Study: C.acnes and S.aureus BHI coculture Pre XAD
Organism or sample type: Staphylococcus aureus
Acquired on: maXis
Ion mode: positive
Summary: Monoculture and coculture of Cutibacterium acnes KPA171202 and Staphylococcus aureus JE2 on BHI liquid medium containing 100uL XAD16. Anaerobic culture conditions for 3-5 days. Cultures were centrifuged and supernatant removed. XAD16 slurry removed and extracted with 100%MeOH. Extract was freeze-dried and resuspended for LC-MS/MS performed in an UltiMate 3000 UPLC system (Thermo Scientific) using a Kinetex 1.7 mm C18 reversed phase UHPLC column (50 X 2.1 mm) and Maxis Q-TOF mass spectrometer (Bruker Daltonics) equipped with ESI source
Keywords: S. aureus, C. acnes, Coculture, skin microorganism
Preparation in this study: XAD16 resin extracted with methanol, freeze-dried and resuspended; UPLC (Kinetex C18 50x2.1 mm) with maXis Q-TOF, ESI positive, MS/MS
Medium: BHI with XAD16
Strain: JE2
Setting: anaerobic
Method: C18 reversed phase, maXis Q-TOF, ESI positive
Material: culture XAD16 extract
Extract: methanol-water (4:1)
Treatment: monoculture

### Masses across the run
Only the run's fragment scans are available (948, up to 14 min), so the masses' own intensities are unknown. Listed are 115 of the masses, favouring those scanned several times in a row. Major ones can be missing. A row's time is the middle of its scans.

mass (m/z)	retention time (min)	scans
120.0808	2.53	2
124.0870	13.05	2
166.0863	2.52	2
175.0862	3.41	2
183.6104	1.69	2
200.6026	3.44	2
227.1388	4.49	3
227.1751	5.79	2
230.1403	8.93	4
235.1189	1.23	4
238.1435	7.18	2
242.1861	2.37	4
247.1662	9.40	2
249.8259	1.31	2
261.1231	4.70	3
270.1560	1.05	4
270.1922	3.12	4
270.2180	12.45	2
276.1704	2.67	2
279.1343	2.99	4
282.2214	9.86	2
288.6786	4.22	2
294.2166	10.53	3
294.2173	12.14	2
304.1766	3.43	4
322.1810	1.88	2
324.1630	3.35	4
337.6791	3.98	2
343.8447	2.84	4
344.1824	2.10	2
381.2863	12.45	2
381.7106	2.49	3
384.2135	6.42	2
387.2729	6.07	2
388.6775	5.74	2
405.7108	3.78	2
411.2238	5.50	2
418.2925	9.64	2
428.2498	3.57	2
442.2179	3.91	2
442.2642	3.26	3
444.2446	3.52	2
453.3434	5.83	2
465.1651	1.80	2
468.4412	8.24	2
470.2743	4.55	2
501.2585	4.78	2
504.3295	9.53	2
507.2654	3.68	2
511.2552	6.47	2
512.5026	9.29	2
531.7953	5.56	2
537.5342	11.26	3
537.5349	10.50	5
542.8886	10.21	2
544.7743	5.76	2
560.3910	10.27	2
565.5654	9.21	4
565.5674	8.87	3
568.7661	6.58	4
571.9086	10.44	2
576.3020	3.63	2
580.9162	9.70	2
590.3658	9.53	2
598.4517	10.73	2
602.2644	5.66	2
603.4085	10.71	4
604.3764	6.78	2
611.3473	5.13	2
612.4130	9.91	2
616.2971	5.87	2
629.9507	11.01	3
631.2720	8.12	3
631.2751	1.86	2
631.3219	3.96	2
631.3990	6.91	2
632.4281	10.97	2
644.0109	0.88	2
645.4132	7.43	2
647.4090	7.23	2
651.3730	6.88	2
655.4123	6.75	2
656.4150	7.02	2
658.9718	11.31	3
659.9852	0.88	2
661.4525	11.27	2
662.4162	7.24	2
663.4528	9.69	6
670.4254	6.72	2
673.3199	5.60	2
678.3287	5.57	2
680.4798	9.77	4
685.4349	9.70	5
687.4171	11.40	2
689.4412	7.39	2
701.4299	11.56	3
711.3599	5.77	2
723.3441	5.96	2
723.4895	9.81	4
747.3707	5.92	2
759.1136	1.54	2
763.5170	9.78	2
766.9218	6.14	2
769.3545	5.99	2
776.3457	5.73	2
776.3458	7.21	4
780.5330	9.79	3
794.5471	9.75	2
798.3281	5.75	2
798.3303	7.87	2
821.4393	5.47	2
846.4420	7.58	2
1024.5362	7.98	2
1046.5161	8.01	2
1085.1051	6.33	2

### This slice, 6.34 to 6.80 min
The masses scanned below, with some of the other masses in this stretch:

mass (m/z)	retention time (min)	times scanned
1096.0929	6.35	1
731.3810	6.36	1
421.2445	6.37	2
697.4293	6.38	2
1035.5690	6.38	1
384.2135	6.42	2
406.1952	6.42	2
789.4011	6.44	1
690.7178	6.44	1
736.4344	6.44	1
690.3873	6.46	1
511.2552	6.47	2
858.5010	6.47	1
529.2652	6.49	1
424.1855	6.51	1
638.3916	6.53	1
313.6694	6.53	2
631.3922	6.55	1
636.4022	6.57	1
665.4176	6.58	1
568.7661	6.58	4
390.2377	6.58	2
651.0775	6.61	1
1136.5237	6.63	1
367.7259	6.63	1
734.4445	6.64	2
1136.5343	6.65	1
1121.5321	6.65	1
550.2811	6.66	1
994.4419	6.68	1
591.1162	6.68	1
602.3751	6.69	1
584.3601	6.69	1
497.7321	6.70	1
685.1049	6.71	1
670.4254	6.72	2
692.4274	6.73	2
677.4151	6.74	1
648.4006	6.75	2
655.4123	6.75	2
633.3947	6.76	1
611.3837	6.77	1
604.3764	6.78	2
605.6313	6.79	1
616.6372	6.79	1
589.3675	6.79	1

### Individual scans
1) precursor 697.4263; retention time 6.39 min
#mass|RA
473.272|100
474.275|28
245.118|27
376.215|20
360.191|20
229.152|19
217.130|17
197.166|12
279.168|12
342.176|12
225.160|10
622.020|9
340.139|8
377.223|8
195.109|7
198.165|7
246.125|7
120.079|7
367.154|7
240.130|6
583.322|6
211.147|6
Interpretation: Ion C37H57N6O7+, likely [M+H]+ of C37H56N6O7; structure open. Class: Polypeptides. This scan alone may not settle the call.
Assigned peaks:
m/z 583.322 C30H43N6O6+
m/z 473.272 C20H37N6O7+
m/z 377.223 C24H29N2O2+
m/z 360.191 C19H26N3O4+
m/z 342.176 C14H24N5O5+
m/z 245.118 C15H17O3+
m/z 240.130 C6H18N5O5+
m/z 225.160 C12H21N2O2+
m/z 217.130 C8H17N4O3+
m/z 197.166 C11H21N2O+
m/z 195.109 C5H15N4O4+

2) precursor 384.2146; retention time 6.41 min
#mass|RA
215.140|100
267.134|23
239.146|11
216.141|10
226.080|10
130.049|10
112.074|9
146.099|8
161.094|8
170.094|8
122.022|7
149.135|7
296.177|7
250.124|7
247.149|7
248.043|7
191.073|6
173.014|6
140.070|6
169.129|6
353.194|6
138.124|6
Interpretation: Best ion formula, uncertain: C18H30N3O6+. This scan alone may not settle the call.
Assigned peaks:
m/z 267.134 C13H19N2O4+
m/z 250.124 C17H16NO+
m/z 215.140 C10H19N2O3+
m/z 140.070 C7H10NO2+
m/z 130.049 C5H8NO3+

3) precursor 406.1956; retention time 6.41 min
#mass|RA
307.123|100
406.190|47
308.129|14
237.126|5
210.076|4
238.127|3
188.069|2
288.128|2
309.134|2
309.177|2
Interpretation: Best ion formula, uncertain: C18H29N3NaO6+. Another ion of the same compound would help confirm this.

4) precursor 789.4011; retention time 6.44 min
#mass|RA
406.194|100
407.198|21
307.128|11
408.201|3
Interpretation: Best ion formula, uncertain: C36H58N6NaO12+.

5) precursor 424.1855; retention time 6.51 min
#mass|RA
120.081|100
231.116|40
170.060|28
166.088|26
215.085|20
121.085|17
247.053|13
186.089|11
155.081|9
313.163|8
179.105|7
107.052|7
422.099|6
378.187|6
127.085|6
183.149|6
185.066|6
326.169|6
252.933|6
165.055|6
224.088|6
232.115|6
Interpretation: Best ion formula, uncertain: C23H26N3O5+.
Assigned peaks:
m/z 231.116 C18H15+
m/z 215.085 C17H11+
m/z 183.149 C10H19N2O+
m/z 170.060 C11H8NO+
m/z 165.055 C9H9O3+
m/z 155.081 C7H11N2O2+
m/z 120.081 C8H10N+

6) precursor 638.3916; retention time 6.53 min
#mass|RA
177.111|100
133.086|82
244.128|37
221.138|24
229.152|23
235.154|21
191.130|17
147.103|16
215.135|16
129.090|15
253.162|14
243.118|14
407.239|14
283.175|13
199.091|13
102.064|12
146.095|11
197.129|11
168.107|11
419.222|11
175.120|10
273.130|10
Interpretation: Small ions: 133.086 C6H13O3+.

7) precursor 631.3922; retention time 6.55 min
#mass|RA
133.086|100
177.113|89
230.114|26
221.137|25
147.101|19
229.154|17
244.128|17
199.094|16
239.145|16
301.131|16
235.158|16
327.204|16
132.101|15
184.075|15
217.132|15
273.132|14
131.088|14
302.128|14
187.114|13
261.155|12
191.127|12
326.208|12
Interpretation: Small ions: 133.086 C6H13O3+.

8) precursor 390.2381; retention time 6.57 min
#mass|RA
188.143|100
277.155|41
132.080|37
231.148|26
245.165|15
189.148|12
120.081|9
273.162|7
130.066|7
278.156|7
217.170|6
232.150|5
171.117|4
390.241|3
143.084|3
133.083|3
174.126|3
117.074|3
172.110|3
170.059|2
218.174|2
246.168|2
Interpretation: Best ion formula, uncertain: C21H32N3O4+.
Assigned peaks:
m/z 390.241 C21H32N3O4+ precursor
m/z 277.155 C15H21N2O3+
m/z 245.165 C15H21N2O+
m/z 231.148 C14H19N2O+
m/z 217.170 C14H21N2+
m/z 188.143 C13H18N+
m/z 171.117 C13H15+
m/z 132.080 C9H10N+
m/z 130.066 C9H8N+
m/z 120.081 C8H10N+

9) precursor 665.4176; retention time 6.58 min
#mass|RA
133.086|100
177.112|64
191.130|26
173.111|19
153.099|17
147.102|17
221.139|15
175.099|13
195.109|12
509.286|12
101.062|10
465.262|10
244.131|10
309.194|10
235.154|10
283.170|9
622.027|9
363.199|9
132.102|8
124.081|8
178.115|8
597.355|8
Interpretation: Small ions: 132.102 C6H14NO2+.

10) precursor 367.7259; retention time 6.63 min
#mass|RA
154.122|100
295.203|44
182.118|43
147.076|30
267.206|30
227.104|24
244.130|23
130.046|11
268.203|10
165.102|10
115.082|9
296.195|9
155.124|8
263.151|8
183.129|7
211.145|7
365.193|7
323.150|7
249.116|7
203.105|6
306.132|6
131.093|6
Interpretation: Small ions: 147.076 C5H11N2O3+.

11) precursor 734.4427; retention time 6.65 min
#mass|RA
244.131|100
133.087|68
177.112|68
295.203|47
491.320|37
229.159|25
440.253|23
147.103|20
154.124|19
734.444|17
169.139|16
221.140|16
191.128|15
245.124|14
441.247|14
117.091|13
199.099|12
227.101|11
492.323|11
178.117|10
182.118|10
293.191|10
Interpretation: Ion C36H60N7O9+, likely [M+H]+ of C36H59N7O9; structure open. This scan alone may not settle the call.
Assigned peaks:
m/z 734.444 C36H60N7O9+ precursor
m/z 295.203 C16H27N2O3+
m/z 293.191 C21H25O+
m/z 245.124 C9H17N4O4+
m/z 244.131 C11H14N7+
m/z 229.159 C16H21O+
m/z 191.128 C9H19O4+
m/z 182.118 C10H16NO2+
m/z 117.091 C6H13O2+

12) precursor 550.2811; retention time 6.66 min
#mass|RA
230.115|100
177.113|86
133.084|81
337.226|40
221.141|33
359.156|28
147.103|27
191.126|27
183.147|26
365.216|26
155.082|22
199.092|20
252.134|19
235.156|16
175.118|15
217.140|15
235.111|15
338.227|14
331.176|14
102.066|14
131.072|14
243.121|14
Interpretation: Small ions: 102.066 C3H8N3O+.

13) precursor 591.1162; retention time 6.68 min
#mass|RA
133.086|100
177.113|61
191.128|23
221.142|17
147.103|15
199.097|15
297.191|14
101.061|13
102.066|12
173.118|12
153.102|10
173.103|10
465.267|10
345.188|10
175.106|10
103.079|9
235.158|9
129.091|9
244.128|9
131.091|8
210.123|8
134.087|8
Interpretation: Small ions: 173.118 C9H17O3+, 173.103 C6H13N4O2+, 153.102 C8H13N2O+, 129.091 C7H13O2+.

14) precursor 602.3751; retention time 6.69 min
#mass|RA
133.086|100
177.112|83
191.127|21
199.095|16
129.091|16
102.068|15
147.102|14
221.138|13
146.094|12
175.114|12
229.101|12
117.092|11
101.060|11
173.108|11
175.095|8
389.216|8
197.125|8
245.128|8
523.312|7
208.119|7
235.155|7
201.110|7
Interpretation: Likely C#CCOCCOCCOCCOCCOCCOCCOCCOCCOCCOCCOCCOCCO (C27H52O13, [M+NH4]+).
Chance of each structure for C27H52O13 [M+NH4]+:
C#CCOCCOCCOCCOCCOCCOCCOCCOCCOCCOCCOCCOCCO 71%
something else 29%
Assigned peaks:
m/z 523.312 C25H47O11+
m/z 235.155 C11H23O5+
m/z 229.101 C18H13+
m/z 221.138 C10H21O5+
m/z 208.119 C8H18NO5+
m/z 191.127 C9H19O4+
m/z 177.112 C8H17O4+
m/z 147.102 C7H15O3+
m/z 133.086 C6H13O3+
m/z 129.091 C7H13O2+
m/z 117.092 C6H13O2+
m/z 101.060 C5H9O2+

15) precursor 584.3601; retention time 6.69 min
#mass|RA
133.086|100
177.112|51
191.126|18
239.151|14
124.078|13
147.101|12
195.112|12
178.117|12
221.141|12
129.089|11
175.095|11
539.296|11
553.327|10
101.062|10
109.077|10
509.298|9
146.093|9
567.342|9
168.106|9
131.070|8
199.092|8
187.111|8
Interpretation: Best ion formula, uncertain: C27H54NO12+. Another ion of the same compound would help confirm this.
Assigned peaks:
m/z 509.298 C24H45O11+ (C3H9NO lost)
m/z 239.151 C13H21NO3+•
m/z 221.141 C13H19NO2+•
m/z 187.111 C13H15O+
m/z 177.112 C8H17O4+
m/z 147.101 C7H15O3+
m/z 133.086 C6H13O3+
m/z 131.070 C6H11O3+

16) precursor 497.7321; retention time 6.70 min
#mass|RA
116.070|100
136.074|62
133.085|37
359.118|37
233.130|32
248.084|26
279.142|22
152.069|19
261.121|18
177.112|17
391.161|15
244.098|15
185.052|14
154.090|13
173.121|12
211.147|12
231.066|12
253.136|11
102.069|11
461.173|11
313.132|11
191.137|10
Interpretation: Small ions: 116.070 C5H10NO2+.

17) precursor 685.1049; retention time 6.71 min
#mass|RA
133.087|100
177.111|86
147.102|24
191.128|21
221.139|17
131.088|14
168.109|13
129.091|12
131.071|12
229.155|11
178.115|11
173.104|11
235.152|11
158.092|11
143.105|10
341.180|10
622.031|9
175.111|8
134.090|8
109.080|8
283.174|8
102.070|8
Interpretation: Small ions: 158.092 C6H12N3O2+, 133.087 C6H13O3+, 131.071 C6H11O3+, 129.091 C7H13O2+.

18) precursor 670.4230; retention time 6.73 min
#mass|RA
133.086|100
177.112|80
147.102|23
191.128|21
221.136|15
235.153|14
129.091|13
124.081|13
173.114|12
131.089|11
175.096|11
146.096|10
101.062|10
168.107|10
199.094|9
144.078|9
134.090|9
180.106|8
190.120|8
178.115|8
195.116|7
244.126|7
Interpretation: Small ions: 146.096 C10H12N+, 133.086 C6H13O3+.

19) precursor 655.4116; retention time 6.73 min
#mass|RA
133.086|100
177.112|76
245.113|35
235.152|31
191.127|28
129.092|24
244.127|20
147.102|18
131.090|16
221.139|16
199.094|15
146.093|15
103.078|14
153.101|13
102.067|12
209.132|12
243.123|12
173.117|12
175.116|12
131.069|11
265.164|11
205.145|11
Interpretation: Small ions: 147.102 C7H15O3+, 129.092 C7H13O2+.

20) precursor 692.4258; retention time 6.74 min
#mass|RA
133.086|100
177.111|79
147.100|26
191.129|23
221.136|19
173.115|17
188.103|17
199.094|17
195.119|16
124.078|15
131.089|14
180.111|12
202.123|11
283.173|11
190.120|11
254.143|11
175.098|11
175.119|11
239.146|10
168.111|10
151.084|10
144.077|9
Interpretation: Not annotated.

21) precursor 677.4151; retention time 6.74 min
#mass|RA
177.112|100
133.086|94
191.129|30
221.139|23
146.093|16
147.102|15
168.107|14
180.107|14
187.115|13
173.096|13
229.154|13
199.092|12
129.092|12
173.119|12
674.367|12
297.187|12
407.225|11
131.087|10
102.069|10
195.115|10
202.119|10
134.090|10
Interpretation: Small ions: 147.102 C7H15O3+, 133.086 C6H13O3+, 129.092 C7H13O2+.

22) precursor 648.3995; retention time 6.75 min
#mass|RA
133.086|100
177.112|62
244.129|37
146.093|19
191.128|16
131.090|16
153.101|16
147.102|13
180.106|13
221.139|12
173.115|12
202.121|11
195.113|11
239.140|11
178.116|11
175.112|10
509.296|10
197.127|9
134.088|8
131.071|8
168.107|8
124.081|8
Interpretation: Small ions: 147.102 C7H15O3+.

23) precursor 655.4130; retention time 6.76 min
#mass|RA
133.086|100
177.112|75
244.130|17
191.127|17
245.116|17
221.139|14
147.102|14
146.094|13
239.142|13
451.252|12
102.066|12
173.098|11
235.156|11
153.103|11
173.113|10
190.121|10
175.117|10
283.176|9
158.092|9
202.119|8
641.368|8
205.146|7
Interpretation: Small ions: 158.092 C6H12N3O2+, 153.103 C8H13N2O+, 147.102 C7H15O3+, 133.086 C6H13O3+.

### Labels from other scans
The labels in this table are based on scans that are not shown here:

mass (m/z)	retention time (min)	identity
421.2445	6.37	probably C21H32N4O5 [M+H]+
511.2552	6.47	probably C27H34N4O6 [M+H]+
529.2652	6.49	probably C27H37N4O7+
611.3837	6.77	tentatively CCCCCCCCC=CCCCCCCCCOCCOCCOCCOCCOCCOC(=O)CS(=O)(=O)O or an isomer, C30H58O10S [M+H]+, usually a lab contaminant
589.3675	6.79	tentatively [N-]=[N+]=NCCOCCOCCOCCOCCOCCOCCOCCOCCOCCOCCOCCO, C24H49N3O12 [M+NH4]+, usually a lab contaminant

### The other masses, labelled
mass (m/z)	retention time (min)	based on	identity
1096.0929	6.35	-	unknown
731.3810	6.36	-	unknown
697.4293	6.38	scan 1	probably C37H56N6O7 [M+H]+
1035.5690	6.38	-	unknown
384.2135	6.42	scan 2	tentatively C18H30N3O6+
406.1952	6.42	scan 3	tentatively C18H29N3NaO6+
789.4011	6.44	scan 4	tentatively C36H58N6NaO12+
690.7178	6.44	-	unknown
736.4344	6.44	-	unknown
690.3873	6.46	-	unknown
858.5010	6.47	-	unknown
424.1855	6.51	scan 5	tentatively C23H26N3O5+
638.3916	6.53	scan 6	unknown
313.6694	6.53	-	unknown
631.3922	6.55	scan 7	unknown
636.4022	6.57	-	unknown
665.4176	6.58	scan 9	unknown
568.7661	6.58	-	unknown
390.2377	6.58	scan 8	tentatively C21H32N3O4+
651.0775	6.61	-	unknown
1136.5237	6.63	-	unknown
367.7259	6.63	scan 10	unknown
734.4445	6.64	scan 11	probably C36H59N7O9 [M+H]+
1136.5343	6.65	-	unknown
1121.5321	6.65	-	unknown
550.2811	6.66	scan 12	unknown
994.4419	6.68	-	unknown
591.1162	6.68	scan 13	unknown
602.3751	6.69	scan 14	likely C#CCOCCOCCOCCOCCOCCOCCOCCOCCOCCOCCOCCOCCO, C27H52O13 [M+NH4]+, usually a lab contaminant
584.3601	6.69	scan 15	tentatively C27H54NO12+
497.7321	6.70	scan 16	unknown
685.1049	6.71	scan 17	unknown
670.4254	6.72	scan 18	unknown
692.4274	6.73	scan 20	unknown
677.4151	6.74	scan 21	unknown
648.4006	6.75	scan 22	unknown
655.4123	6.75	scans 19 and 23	unknown
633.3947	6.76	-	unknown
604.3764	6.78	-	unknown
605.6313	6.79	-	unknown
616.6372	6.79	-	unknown